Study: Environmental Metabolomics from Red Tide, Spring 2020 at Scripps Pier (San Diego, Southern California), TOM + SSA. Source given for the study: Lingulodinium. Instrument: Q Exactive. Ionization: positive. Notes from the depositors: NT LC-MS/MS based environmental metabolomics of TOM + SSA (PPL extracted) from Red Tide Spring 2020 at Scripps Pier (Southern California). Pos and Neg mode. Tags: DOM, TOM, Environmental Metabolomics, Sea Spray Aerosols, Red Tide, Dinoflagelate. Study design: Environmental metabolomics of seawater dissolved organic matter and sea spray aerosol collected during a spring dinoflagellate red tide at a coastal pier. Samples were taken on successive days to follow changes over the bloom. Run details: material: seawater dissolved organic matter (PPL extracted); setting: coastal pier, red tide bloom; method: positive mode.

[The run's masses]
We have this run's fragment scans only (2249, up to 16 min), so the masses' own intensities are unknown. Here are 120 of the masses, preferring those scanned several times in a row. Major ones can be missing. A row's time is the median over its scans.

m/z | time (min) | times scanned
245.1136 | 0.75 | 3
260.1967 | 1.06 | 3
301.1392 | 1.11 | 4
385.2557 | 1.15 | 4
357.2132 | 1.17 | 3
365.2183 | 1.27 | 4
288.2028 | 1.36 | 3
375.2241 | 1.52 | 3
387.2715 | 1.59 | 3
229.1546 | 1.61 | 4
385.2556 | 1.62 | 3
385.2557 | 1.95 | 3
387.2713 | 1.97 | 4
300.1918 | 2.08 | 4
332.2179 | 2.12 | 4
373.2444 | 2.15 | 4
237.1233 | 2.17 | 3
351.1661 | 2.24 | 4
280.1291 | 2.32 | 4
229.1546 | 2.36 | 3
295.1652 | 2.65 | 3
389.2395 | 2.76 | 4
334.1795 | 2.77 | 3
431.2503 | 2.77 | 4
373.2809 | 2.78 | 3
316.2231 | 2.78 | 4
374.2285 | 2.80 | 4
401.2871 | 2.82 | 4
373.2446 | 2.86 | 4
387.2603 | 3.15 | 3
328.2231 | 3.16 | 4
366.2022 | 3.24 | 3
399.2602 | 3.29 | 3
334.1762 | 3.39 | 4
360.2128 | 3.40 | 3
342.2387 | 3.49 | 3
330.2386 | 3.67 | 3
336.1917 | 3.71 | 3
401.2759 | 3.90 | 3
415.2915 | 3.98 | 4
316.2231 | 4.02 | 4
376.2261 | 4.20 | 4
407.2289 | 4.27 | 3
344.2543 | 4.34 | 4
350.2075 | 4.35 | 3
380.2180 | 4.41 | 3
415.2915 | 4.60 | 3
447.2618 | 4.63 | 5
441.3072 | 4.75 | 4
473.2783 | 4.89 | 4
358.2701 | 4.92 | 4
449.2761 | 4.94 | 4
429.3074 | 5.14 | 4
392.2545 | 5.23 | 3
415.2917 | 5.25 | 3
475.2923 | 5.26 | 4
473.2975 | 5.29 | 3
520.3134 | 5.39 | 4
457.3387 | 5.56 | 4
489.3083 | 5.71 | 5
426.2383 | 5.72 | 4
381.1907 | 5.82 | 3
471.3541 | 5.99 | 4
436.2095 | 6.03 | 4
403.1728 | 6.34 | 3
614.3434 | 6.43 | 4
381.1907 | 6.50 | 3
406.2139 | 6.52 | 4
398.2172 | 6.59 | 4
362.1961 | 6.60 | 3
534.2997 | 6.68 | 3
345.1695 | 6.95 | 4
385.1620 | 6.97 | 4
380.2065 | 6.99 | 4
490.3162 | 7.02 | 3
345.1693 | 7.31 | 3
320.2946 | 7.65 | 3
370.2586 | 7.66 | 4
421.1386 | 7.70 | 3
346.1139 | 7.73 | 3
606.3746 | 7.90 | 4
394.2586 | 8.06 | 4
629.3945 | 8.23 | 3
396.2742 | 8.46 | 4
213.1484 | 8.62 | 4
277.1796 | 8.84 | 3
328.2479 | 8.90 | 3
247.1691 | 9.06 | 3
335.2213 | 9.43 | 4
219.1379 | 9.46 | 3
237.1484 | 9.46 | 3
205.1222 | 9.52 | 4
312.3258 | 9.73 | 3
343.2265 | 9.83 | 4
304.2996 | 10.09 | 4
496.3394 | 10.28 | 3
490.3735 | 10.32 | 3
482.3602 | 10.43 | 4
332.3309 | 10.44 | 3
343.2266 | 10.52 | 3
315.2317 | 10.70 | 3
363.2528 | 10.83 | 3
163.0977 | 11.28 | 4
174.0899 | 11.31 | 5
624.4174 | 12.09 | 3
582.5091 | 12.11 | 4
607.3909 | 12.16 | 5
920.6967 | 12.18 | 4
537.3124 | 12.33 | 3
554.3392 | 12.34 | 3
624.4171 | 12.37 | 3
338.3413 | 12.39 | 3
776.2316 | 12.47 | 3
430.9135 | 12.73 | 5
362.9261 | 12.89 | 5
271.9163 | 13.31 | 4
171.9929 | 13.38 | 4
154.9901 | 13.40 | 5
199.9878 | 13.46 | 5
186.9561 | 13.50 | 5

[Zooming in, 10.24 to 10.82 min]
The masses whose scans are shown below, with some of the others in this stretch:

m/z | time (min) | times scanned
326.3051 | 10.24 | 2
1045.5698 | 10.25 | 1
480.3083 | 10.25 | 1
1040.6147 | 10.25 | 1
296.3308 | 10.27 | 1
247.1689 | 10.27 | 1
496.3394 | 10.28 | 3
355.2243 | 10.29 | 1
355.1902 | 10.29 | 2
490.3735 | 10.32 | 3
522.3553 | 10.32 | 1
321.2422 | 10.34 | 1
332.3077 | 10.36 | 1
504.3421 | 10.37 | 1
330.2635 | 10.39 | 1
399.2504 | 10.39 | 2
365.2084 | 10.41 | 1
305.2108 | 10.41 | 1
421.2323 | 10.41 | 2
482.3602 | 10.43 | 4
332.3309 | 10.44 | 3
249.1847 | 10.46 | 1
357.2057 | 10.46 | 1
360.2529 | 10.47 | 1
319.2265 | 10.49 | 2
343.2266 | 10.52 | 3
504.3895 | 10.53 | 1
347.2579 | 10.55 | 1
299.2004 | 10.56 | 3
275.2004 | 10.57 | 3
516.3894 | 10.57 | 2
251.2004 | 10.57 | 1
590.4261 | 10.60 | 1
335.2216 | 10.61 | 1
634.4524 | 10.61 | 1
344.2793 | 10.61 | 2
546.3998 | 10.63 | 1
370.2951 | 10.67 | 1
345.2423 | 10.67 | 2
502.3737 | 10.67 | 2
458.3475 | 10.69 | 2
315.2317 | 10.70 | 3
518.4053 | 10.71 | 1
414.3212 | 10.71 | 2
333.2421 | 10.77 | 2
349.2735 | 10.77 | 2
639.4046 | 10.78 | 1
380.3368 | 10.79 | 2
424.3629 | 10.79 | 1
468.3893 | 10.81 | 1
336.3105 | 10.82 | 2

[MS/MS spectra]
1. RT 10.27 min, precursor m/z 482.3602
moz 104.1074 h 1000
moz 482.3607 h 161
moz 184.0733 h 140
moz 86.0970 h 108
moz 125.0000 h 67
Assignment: Probably LPC O-16:0, C24H52NO6P, as [M+H]+. Estimated probability 0.84.
Annotated peaks: 86.0970 C5H12N+; 104.1074 C5H14NO+; 125.0000 C2H6O4P+; 184.0733 C5H15NO4P+; 482.3607 C24H53NO6P+ (precursor)

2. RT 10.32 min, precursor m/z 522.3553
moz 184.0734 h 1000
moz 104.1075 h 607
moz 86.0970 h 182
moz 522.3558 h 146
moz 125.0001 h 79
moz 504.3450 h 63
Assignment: Lipid: LPC 18:1 (C26H52NO7P, [M+H]+). The chain is known only by its carbons and double bonds.
Annotated peaks: 86.0970 C5H12N+; 104.1075 C5H14NO+; 125.0001 C2H6O4P+; 184.0734 C5H15NO4P+; 504.3450 C26H51NO6P+ loss of H2O; 522.3558 C26H53NO7P+ (precursor)

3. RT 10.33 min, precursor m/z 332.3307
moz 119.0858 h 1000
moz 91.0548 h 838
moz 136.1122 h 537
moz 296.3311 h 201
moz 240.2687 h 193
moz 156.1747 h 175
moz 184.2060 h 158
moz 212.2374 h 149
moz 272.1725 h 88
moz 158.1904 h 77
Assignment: Ion formula C23H42N+; adduct and structure open. Estimated probability 1.00.
Annotated peaks: 91.0548 C7H7+; 119.0858 C9H11+; 136.1122 C9H14N+; 156.1747 C10H22N+; 158.1904 C10H24N+; 184.2060 C12H26N+; 212.2374 C14H30N+; 240.2687 C16H34N+ loss of C7H8

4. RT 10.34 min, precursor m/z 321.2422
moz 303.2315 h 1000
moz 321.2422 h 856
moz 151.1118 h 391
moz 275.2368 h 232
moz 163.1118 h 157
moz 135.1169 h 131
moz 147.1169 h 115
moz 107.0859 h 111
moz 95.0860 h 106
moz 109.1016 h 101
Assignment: Likely formula C20H32O3 ([M+H]+, ion C20H33O3+). Estimated probability 0.89.
Ranked candidates for C20H32O3 [M+H]+: 12,15-Epoxy-13,14-dimethyloctadeca-12,14,16-trienoic acid, CC=Cc1oc(CCCCCCCCCCC(=O)O)c(C)c1C 0.35; 6-Oxocativic acid, CC1=CC(=O)C2C(C)(C)CCCC2(C)C1CCC(C)CC(=O)O 0.06; other 0.59
Annotated peaks: 95.0860 C7H11+; 107.0859 C8H11+; 109.1016 C8H13+; 135.1169 C10H15+; 147.1169 C11H15+; 151.1118 C10H15O+; 163.1118 C11H15O+; 275.2368 C19H31O+ loss of CH2O2; 303.2315 C20H31O2+ loss of H2O; 321.2422 C20H33O3+ (precursor)

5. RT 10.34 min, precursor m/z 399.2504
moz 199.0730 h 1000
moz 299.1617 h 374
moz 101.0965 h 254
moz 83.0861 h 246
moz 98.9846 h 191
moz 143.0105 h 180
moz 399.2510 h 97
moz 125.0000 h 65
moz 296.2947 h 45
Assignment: Putatively Tri(butoxyethyl)phosphate (C18H39O7P, [M+H]+): CCCCOCCOP(=O)(OCCOCCCC)OCCOCCCC. Belongs to Organic phosphoric acids and derivatives.
Annotated peaks: 83.0861 C6H11+; 98.9846 H4O4P+; 101.0965 C6H13O+; 125.0000 C2H6O4P+; 143.0105 C2H8O5P+; 199.0730 C6H16O5P+; 299.1617 C12H28O6P+; 399.2510 C18H40O7P+ (precursor)

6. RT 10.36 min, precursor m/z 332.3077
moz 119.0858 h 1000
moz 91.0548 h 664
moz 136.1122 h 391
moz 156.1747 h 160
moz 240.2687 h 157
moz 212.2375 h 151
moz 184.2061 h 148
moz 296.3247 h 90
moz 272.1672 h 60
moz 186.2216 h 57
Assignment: Low-mass fragments fit 156.1747 C10H22N+, 136.1122 C9H14N+, 119.0858 C9H11+, 91.0548 C7H7+.

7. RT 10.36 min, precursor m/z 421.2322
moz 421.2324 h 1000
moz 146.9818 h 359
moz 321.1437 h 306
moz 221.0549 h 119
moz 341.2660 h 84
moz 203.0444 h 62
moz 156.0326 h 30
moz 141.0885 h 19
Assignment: Elutes with scan 5, and the two masses fit one molecule, C18H39O7P, as [M+H]+ there and [M+Na]+ here. That would make the ion C18H39NaO7P+.
Ranked candidates for C18H39O7P [M+Na]+: Tri(butoxyethyl)phosphate, CCCCOCCOP(=O)(OCCOCCCC)OCCOCCCC 0.17; other 0.83
Annotated peaks: 141.0885 C6H14NaO2+; 146.9818 C2H5NaO4P+; 203.0444 C6H13NaO4P+; 221.0549 C6H15NaO5P+; 321.1437 C12H27NaO6P+; 341.2660 C18H38NaO4+ loss of HPO3; 421.2324 C18H39NaO7P+ (precursor)

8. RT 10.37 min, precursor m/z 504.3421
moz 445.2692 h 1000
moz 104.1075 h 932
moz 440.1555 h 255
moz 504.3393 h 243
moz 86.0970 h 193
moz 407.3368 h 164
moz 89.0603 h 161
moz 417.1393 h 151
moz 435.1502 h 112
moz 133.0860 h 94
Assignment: Elutes with scan 1, and the two masses fit one molecule, C24H52NO6P, as [M+H]+ there and [M+Na]+ here. A weak lead: LPC O-16:0, C24H52NO6P, [M+Na]+. Estimated probability 0.60.
Annotated peaks: 86.0970 C5H12N+; 104.1075 C5H14NO+; 445.2692 C21H43NaO6P+ loss of C3H9N; 504.3393 C24H52NNaO6P+ (precursor)

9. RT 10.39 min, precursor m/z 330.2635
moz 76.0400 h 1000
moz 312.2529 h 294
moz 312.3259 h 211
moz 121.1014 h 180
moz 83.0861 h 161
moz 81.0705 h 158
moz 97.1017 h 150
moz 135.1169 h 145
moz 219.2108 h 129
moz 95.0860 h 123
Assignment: Tentatively 3-hydroxyhexadecanoyl glycine, CCCCCCCCCCCCCC(O)CC(=O)NCC(=O)O or a related isomer (C18H35NO4, [M+H]+). Estimated probability 0.60. Likely class: Carboxylic acids and derivatives.
Annotated peaks: 76.0400 C2H6NO2+; 81.0705 C6H9+; 83.0861 C6H11+; 95.0860 C7H11+; 97.1017 C7H13+; 121.1014 C9H13+; 135.1169 C10H15+; 219.2108 C16H27+; 312.2529 C18H34NO3+ loss of H2O

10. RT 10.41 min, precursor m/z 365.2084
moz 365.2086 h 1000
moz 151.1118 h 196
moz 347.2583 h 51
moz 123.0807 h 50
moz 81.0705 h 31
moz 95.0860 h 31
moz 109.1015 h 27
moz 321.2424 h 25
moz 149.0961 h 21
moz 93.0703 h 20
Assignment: Ion formula C22H30NaO3+; adduct and structure open. This ion alone may not settle the call. Estimated probability 0.97.
Annotated peaks: 81.0705 C6H9+; 93.0703 C7H9+; 95.0860 C7H11+; 109.1015 C8H13+; 123.0807 C8H11O+; 149.0961 C10H13O+; 151.1118 C10H15O+; 365.2086 C22H30NaO3+ (precursor)

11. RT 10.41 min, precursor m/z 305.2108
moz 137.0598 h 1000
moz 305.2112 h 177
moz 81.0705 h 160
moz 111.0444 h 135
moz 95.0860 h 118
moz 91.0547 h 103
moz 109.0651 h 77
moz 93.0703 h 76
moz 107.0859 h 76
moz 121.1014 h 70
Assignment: Ion formula C19H29O3+; adduct and structure open. Estimated probability 0.98.
Annotated peaks: 81.0705 C6H9+; 91.0547 C7H7+; 93.0703 C7H9+; 95.0860 C7H11+; 107.0859 C8H11+; 109.0651 C7H9O+; 111.0444 C6H7O2+; 121.1014 C9H13+; 137.0598 C8H9O2+; 305.2112 C19H29O3+ (precursor)

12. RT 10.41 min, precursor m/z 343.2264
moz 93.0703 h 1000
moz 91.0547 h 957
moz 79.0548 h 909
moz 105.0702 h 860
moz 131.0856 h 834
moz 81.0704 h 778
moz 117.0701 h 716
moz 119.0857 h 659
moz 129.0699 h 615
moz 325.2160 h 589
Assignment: Ion formula C22H31O3+; adduct and structure open. Estimated probability 1.00.
Annotated peaks: 79.0548 C6H7+; 81.0704 C6H9+; 91.0547 C7H7+; 93.0703 C7H9+; 105.0702 C8H9+; 117.0701 C9H9+; 119.0857 C9H11+; 129.0699 C10H9+; 131.0856 C10H11+; 325.2160 C22H29O2+ loss of H2O

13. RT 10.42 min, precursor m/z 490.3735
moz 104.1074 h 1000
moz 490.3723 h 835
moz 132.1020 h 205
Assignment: [M+H]+ of C26H51NO7; probably LDGCC 16:0, CCCCCCCCCCCCCCCC(=O)OCC(O)COC(OCC[N+](C)(C)C)C(=O)[O-] or a near isomer. Estimated probability 0.84.
Annotated peaks: 104.1074 C5H14NO+; 132.1020 C6H14NO2+; 490.3723 C26H52NO7+ (precursor)

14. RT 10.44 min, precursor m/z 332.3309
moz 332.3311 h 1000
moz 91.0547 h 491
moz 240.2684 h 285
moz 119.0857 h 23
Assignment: [M]+ of C23H42N: Benzyl-dimethyl-tetradecylammonium, CCCCCCCCCCCCCC[N+](C)(C)Cc1ccccc1, or an isomer much like it. Estimated probability 0.98. Likely class: Benzene and substituted derivatives.
Ranked candidates for C23H42N [M]+: Benzyl-dimethyl-tetradecylammonium, CCCCCCCCCCCCCC[N+](C)(C)Cc1ccccc1 0.49; other 0.51
Annotated peaks: 91.0547 C7H7+; 119.0857 C9H11+; 240.2684 C16H34N+ loss of C7H8; 332.3311 C23H42N+ (precursor)

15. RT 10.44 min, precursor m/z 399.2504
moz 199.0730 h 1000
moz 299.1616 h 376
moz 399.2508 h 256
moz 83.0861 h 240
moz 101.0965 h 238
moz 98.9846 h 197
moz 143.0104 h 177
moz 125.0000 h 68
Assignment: Putatively Tri(butoxyethyl)phosphate (C18H39O7P, [M+H]+): CCCCOCCOP(=O)(OCCOCCCC)OCCOCCCC. Belongs to Organic phosphoric acids and derivatives.
Annotated peaks: 83.0861 C6H11+; 98.9846 H4O4P+; 101.0965 C6H13O+; 125.0000 C2H6O4P+; 143.0104 C2H8O5P+; 199.0730 C6H16O5P+; 299.1616 C12H28O6P+; 399.2508 C18H40O7P+ (precursor)

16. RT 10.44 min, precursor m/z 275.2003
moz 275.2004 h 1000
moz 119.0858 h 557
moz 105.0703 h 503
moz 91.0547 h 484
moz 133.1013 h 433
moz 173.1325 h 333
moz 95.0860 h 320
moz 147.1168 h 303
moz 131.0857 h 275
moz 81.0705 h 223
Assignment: Ion formula C18H27O2+; adduct and structure open. Estimated probability 1.00. Likely class: Fatty Acyls.
Annotated peaks: 81.0705 C6H9+; 91.0547 C7H7+; 95.0860 C7H11+; 105.0703 C8H9+; 119.0858 C9H11+; 131.0857 C10H11+; 133.1013 C10H13+; 147.1168 C11H15+; 173.1325 C13H17+; 275.2004 C18H27O2+ (precursor)

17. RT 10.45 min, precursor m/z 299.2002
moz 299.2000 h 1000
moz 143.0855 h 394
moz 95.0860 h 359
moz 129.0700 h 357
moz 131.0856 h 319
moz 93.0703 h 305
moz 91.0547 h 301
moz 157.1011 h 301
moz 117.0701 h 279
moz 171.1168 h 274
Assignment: Ion formula C20H27O2+; adduct and structure open. Estimated probability 1.00.
Annotated peaks: 91.0547 C7H7+; 93.0703 C7H9+; 95.0860 C7H11+; 117.0701 C9H9+; 129.0700 C10H9+; 131.0856 C10H11+; 143.0855 C11H11+; 157.1011 C12H13+; 171.1168 C13H15+; 299.2000 C20H27O2+ (precursor)

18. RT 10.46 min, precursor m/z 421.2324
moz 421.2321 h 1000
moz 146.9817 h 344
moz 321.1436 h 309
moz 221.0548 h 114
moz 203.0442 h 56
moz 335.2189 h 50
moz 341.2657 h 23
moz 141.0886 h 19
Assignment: Comes out with scan 5, and the two masses fit one molecule, C18H39O7P, as [M+H]+ there and [M+Na]+ here. So this ion is probably C18H39NaO7P+.
Ranked candidates for C18H39O7P [M+Na]+: Tri(butoxyethyl)phosphate, CCCCOCCOP(=O)(OCCOCCCC)OCCOCCCC 0.17; other 0.83
Annotated peaks: 141.0886 C6H14NaO2+; 146.9817 C2H5NaO4P+; 203.0442 C6H13NaO4P+; 221.0548 C6H15NaO5P+; 321.1436 C12H27NaO6P+; 421.2321 C18H39NaO7P+ (precursor)

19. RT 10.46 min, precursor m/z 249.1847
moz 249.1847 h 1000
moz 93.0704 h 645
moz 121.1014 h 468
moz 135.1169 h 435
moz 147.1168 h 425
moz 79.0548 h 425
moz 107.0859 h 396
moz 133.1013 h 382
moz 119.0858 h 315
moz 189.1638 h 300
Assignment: Ion formula C16H25O2+; adduct and structure open. Estimated probability 1.00.
Annotated peaks: 79.0548 C6H7+; 93.0704 C7H9+; 107.0859 C8H11+; 119.0858 C9H11+; 121.1014 C9H13+; 133.1013 C10H13+; 135.1169 C10H15+; 147.1168 C11H15+; 189.1638 C14H21+ loss of C2H4O2; 249.1847 C16H25O2+ (precursor)

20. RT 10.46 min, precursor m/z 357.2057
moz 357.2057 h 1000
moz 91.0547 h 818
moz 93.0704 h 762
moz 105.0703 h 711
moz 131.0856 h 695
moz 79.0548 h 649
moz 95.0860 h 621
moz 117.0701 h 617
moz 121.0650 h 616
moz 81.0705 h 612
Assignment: Ion formula C22H29O4+; adduct and structure open. Estimated probability 1.00.
Annotated peaks: 79.0548 C6H7+; 81.0705 C6H9+; 91.0547 C7H7+; 93.0704 C7H9+; 95.0860 C7H11+; 105.0703 C8H9+; 117.0701 C9H9+; 121.0650 C8H9O+; 131.0856 C10H11+; 357.2057 C22H29O4+ (precursor)

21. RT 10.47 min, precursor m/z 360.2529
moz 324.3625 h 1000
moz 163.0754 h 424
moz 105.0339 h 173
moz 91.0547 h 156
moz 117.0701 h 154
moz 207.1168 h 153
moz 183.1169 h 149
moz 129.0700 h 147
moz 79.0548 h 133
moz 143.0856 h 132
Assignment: Ion formula C22H34NO3+; adduct and structure open. Estimated probability 0.92.
Annotated peaks: 79.0548 C6H7+; 91.0547 C7H7+; 105.0339 C7H5O+; 117.0701 C9H9+; 129.0700 C10H9+; 143.0856 C11H11+; 163.0754 C10H11O2+; 183.1169 C14H15+

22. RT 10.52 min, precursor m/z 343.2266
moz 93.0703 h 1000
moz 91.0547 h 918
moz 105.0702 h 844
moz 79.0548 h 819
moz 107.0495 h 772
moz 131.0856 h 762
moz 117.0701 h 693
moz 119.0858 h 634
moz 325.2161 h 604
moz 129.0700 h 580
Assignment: Ion formula C22H31O3+; adduct and structure open. Estimated probability 1.00.
Annotated peaks: 79.0548 C6H7+; 91.0547 C7H7+; 93.0703 C7H9+; 105.0702 C8H9+; 107.0495 C7H7O+; 117.0701 C9H9+; 119.0858 C9H11+; 129.0700 C10H9+; 131.0856 C10H11+; 325.2161 C22H29O2+ loss of H2O

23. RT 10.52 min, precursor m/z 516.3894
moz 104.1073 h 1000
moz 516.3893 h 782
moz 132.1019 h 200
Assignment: Tentatively LDGCC 18:1, CCCCCCCCC=CCCCCCCCC(=O)OCC(O)COC(OCC[N+](C)(C)C)C(=O)[O-] or a related isomer (C28H53NO7, [M+H]+). Estimated probability 0.63.
Annotated peaks: 104.1073 C5H14NO+; 132.1019 C6H14NO2+; 516.3893 C28H54NO7+ (precursor)

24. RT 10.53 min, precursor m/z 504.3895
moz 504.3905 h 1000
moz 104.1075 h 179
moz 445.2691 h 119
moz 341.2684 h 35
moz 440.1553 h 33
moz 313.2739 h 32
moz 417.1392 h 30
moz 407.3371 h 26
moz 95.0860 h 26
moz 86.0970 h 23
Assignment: Tentative composition C27H54NO7+. The call may need more than this one scan. Estimated probability 0.69.
Annotated peaks: 95.0860 C7H11+; 313.2739 C19H37O3+; 341.2684 C20H37O4+; 407.3371 C22H47O6+ loss of C5H7NO; 504.3905 C27H54NO7+ (precursor)

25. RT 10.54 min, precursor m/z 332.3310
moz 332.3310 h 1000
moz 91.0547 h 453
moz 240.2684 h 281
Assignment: [M]+ of C23H42N: Benzyl-dimethyl-tetradecylammonium, CCCCCCCCCCCCCC[N+](C)(C)Cc1ccccc1, or an isomer much like it. Estimated probability 0.97. Likely class: Benzene and substituted derivatives.
Ranked candidates for C23H42N [M]+: Benzyl-dimethyl-tetradecylammonium, CCCCCCCCCCCCCC[N+](C)(C)Cc1ccccc1 0.48; other 0.52
Annotated peaks: 91.0547 C7H7+; 240.2684 C16H34N+ loss of C7H8; 332.3310 C23H42N+ (precursor)

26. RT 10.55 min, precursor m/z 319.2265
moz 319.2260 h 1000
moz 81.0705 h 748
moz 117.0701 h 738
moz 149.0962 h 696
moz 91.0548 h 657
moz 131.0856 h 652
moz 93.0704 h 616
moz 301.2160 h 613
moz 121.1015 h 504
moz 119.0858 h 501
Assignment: Ion formula C20H31O3+; adduct and structure open. Estimated probability 1.00.
Annotated peaks: 81.0705 C6H9+; 91.0548 C7H7+; 93.0704 C7H9+; 117.0701 C9H9+; 119.0858 C9H11+; 121.1015 C9H13+; 131.0856 C10H11+; 149.0962 C10H13O+; 301.2160 C20H29O2+ loss of H2O; 319.2260 C20H31O3+ (precursor)

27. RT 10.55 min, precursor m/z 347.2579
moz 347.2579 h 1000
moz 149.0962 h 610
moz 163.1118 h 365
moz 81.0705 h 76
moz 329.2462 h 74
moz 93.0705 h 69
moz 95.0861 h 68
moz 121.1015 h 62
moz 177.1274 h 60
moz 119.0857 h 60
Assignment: Ion formula C22H35O3+; adduct and structure open. Estimated probability 1.00.
Annotated peaks: 81.0705 C6H9+; 93.0705 C7H9+; 95.0861 C7H11+; 119.0857 C9H11+; 121.1015 C9H13+; 149.0962 C10H13O+; 163.1118 C11H15O+; 177.1274 C12H17O+; 347.2579 C22H35O3+ (precursor)

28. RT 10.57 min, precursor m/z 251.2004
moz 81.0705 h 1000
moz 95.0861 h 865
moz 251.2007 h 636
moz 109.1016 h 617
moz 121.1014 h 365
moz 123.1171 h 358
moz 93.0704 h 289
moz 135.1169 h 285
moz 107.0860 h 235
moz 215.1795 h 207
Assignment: Ion formula C16H27O2+; adduct and structure open. Estimated probability 1.00.
Annotated peaks: 81.0705 C6H9+; 93.0704 C7H9+; 95.0861 C7H11+; 107.0860 C8H11+; 109.1016 C8H13+; 121.1014 C9H13+; 123.1171 C9H15+; 135.1169 C10H15+; 215.1795 C16H23+ loss of 2 H2O; 251.2007 C16H27O2+ (precursor)

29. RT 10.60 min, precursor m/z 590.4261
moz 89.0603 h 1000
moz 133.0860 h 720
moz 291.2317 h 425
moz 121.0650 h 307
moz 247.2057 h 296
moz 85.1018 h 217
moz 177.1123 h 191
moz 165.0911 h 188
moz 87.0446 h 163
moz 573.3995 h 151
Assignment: Tentatively CCCCCCCCCc1ccc(OCCOCCOCCOCCOCCOCCOCCOCCO)cc1 or a related isomer (C31H56O9, [M+NH4]+). Estimated probability 0.52. Likely class: Phenol ethers.
Ranked candidates for C31H56O9 [M+NH4]+: CCCCCCCCCc1ccc(OCCOCCOCCOCCOCCOCCOCCOCCO)cc1 0.30; CCCCCCC(C)(C)c1ccc(OCCOCCOCCOCCOCCOCCOCCOCCO)cc1 0.20; other 0.50
Annotated peaks: 85.1018 C6H13+; 87.0446 C4H7O2+; 121.0650 C8H9O+; 165.0911 C10H13O2+; 247.2057 C17H27O+; 291.2317 C19H31O2+; 573.3995 C31H57O9+ loss of NH3

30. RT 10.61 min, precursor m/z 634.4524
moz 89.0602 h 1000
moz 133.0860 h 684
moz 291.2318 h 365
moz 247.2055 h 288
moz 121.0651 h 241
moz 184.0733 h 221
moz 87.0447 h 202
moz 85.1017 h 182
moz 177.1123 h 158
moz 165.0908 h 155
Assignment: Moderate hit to Nonoxynol-9, CCCCCCCCCc1ccc(OCCOCCOCCOCCOCCOCCOCCOCCOCCO)cc1; C33H60O10 as [M+NH4]+. The formula is firmer than the structure. Class: Phenol ethers.
Annotated peaks: 85.1017 C6H13+; 87.0447 C4H7O2+; 89.0602 C4H9O2+; 121.0651 C8H9O+; 133.0860 C6H13O3+; 165.0908 C10H13O2+; 177.1123 C8H17O4+; 247.2055 C17H27O+; 291.2318 C19H31O2+

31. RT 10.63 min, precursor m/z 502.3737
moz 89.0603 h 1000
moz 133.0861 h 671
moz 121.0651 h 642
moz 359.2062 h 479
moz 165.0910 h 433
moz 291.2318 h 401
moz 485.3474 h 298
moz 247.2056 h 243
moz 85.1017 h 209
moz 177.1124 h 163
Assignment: Likely formula C27H48O7 ([M+NH4]+, ion C27H52NO7+). Estimated probability 1.00. Likely class: Benzene and substituted derivatives.
Ranked candidates for C27H48O7 [M+NH4]+: CCCCCCC(C)(C)c1ccc(OCCOCCOCCOCCOCCOCCO)cc1 0.21; CCCCCCCCCc1ccc(OCCOCCOCCOCCOCCOCCO)cc1 0.14; other 0.65
Annotated peaks: 85.1017 C6H13+; 121.0651 C8H9O+; 165.0910 C10H13O2+; 247.2056 C17H27O+; 359.2062 C18H31O7+; 485.3474 C27H49O7+ loss of NH3

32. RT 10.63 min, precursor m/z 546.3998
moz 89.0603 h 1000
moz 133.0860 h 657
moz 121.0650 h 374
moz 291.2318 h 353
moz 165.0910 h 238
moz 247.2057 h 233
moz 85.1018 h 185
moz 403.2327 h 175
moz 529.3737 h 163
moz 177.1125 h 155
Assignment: Ion formula C29H56NO8+; adduct and structure open. Estimated probability 1.00. Likely class: Benzene and substituted derivatives.
Annotated peaks: 85.1018 C6H13+; 121.0650 C8H9O+; 165.0910 C10H13O2+; 247.2057 C17H27O+; 291.2318 C19H31O2+; 403.2327 C20H35O8+; 529.3737 C29H53O8+ loss of NH3

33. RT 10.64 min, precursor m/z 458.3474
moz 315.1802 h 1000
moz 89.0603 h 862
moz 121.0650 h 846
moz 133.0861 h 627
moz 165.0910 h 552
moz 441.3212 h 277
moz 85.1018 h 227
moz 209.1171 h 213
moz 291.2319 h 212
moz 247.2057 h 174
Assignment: Likely formula C25H44O6 ([M+NH4]+, ion C25H48NO6+). Estimated probability 0.99. Likely class: Benzene and substituted derivatives.
Ranked candidates for C25H44O6 [M+NH4]+: CCCCCCC(C)(C)c1ccc(OCCOCCOCCOCCOCCO)cc1 0.28; CCCCCCCCCc1ccc(OCCOCCOCCOCCOCCO)cc1 0.14; other 0.58
Annotated peaks: 85.1018 C6H13+; 121.0650 C8H9O+; 165.0910 C10H13O2+; 209.1171 C12H17O3+; 247.2057 C17H27O+; 315.1802 C16H27O6+; 441.3212 C25H45O6+ loss of NH3

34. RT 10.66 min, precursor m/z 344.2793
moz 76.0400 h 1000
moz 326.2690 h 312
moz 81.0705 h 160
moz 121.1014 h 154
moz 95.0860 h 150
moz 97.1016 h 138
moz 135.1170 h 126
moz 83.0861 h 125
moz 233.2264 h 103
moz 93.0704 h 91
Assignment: Ion formula C19H38NO4+; adduct and structure open. Estimated probability 1.00. Likely class: Carboxylic acids and derivatives.
Annotated peaks: 76.0400 C2H6NO2+; 81.0705 C6H9+; 83.0861 C6H11+; 93.0704 C7H9+; 95.0860 C7H11+; 97.1016 C7H13+; 121.1014 C9H13+; 135.1170 C10H15+; 233.2264 C17H29+; 326.2690 C19H36NO3+ loss of H2O

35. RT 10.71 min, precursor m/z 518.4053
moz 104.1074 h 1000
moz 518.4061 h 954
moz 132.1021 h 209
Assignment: Tentatively LDGCC 18:0, CCCCCCCCCCCCCCCCCC(=O)OCC(O)COC(OCC[N+](C)(C)C)C(=O)[O-] or a related isomer (C28H55NO7, [M+H]+). Estimated probability 0.51.
Ranked candidates for C28H55NO7 [M+H]+: LDGCC 18:0, CCCCCCCCCCCCCCCCCC(=O)OCC(O)COC(OCC[N+](C)(C)C)C(=O)[O-] 0.43; other 0.57
Annotated peaks: 104.1074 C5H14NO+; 132.1021 C6H14NO2+; 518.4061 C28H56NO7+ (precursor)

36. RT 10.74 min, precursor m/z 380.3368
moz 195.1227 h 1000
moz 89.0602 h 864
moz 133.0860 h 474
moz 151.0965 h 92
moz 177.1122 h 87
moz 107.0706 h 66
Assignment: Tentatively 3,6,9,12-Tetraoxatetracosan-1-ol, CCCCCCCCCCCCOCCOCCOCCOCCO or a related isomer (C20H42O5, [M+NH4]+). Estimated probability 0.69. Likely class: Organooxygen compounds.
Annotated peaks: 107.0706 C4H11O3+; 151.0965 C6H15O4+; 195.1227 C8H19O5+

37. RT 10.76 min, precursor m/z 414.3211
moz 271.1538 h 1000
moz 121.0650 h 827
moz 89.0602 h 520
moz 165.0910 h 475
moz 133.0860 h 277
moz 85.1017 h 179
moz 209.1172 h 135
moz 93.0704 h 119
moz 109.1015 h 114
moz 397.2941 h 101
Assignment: Likely formula C23H40O5 ([M+NH4]+, ion C23H44NO5+). Estimated probability 0.99.
Annotated peaks: 85.1017 C6H13+; 93.0704 C7H9+; 109.1015 C8H13+; 121.0650 C8H9O+; 165.0910 C10H13O2+; 209.1172 C12H17O3+; 271.1538 C14H23O5+

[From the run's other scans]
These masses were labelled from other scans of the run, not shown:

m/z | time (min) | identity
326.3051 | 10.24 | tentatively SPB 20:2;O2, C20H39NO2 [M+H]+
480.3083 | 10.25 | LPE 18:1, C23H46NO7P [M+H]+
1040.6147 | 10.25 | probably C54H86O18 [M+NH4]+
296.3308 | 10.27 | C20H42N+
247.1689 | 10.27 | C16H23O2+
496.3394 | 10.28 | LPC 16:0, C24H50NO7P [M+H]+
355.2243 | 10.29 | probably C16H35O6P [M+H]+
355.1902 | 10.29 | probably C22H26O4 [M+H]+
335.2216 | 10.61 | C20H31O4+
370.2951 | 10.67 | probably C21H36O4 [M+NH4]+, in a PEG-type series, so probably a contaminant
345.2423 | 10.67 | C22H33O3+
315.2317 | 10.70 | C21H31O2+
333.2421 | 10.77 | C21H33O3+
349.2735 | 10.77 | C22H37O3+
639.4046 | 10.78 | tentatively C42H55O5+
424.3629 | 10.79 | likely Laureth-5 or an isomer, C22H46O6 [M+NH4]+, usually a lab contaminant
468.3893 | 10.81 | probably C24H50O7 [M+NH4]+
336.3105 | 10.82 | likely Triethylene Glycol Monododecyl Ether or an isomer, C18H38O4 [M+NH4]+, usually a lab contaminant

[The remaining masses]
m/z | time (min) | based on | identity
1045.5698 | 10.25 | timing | probably [M+Na]+ of the molecule that gives 1040.6147 (C54H86O18)
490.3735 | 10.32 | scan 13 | likely LDGCC 16:0 or an isomer, C26H51NO7 [M+H]+
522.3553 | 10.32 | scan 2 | LPC 18:1, C26H52NO7P [M+H]+
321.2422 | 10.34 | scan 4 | probably C20H32O3 [M+H]+
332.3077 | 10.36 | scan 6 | not assigned
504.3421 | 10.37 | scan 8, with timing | probably [M+Na]+ of the molecule that gives 482.3602 (likely LPC O-16:0)
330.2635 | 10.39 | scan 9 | tentatively 3-hydroxyhexadecanoyl glycine or an isomer, C18H35NO4 [M+H]+
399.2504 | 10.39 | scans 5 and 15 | putatively Tri(butoxyethyl)phosphate, C18H39O7P [M+H]+, usually a lab contaminant
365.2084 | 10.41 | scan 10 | probably C22H30NaO3+
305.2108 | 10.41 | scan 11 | C19H29O3+
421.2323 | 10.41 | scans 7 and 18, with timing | probably [M+Na]+ of the molecule that gives 399.2504 (putatively Tri(butoxyethyl)phosphate), usually a lab contaminant
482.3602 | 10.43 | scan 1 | likely LPC O-16:0, C24H52NO6P [M+H]+
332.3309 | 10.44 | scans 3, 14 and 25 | Benzyl-dimethyl-tetradecylammonium or an isomer, C23H42N [M]+, usually a lab contaminant
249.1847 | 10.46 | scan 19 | C16H25O2+
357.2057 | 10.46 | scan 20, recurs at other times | C22H29O4+ (perhaps background, or a peak's tail)
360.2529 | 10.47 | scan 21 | C22H34NO3+
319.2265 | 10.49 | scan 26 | C20H31O3+
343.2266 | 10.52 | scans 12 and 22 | C22H31O3+
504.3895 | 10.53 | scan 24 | tentatively C27H54NO7+
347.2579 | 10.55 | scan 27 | C22H35O3+
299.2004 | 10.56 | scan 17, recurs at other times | C20H27O2+ (perhaps background, or a peak's tail)
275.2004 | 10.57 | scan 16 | C18H27O2+
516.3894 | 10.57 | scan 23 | tentatively LDGCC 18:1 or an isomer, C28H53NO7 [M+H]+
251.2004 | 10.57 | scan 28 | C16H27O2+
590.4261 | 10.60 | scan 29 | tentatively CCCCCCCCCc1ccc(OCCOCCOCCOCCOCCOCCOCCOCCO)cc1 or an isomer, C31H56O9 [M+NH4]+, usually a lab contaminant
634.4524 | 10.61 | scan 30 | tentatively Nonoxynol-9 or an isomer, C33H60O10 [M+NH4]+, usually a lab contaminant
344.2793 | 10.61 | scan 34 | C19H38NO4+
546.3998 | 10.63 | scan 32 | C29H56NO8+, in a PEG-type series, so probably a contaminant
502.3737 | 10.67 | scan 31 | probably C27H48O7 [M+NH4]+, in a PEG-type series, so probably a contaminant
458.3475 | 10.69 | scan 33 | probably C25H44O6 [M+NH4]+, in a PEG-type series, so probably a contaminant
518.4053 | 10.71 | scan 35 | tentatively LDGCC 18:0 or an isomer, C28H55NO7 [M+H]+
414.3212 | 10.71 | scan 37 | probably C23H40O5 [M+NH4]+, in a PEG-type series, so probably a contaminant
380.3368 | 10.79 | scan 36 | tentatively 3,6,9,12-Tetraoxatetracosan-1-ol or an isomer, C20H42O5 [M+NH4]+, usually a lab contaminant

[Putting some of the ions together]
- At 10.25 min, 2 masses probably come from one molecule, C54H86O18: 1040.6147 [M+NH4]+ and 1045.5698 [M+Na]+.
- At 10.39 min, 2 masses probably come from one molecule, putatively Tri(butoxyethyl)phosphate (C18H39O7P), usually a lab contaminant: 399.2504 [M+H]+ and 421.2323 [M+Na]+.
- At 10.43 min, 2 masses probably come from one molecule, likely LPC O-16:0 (C24H52NO6P): 482.3602 [M+H]+ and 504.3421 [M+Na]+.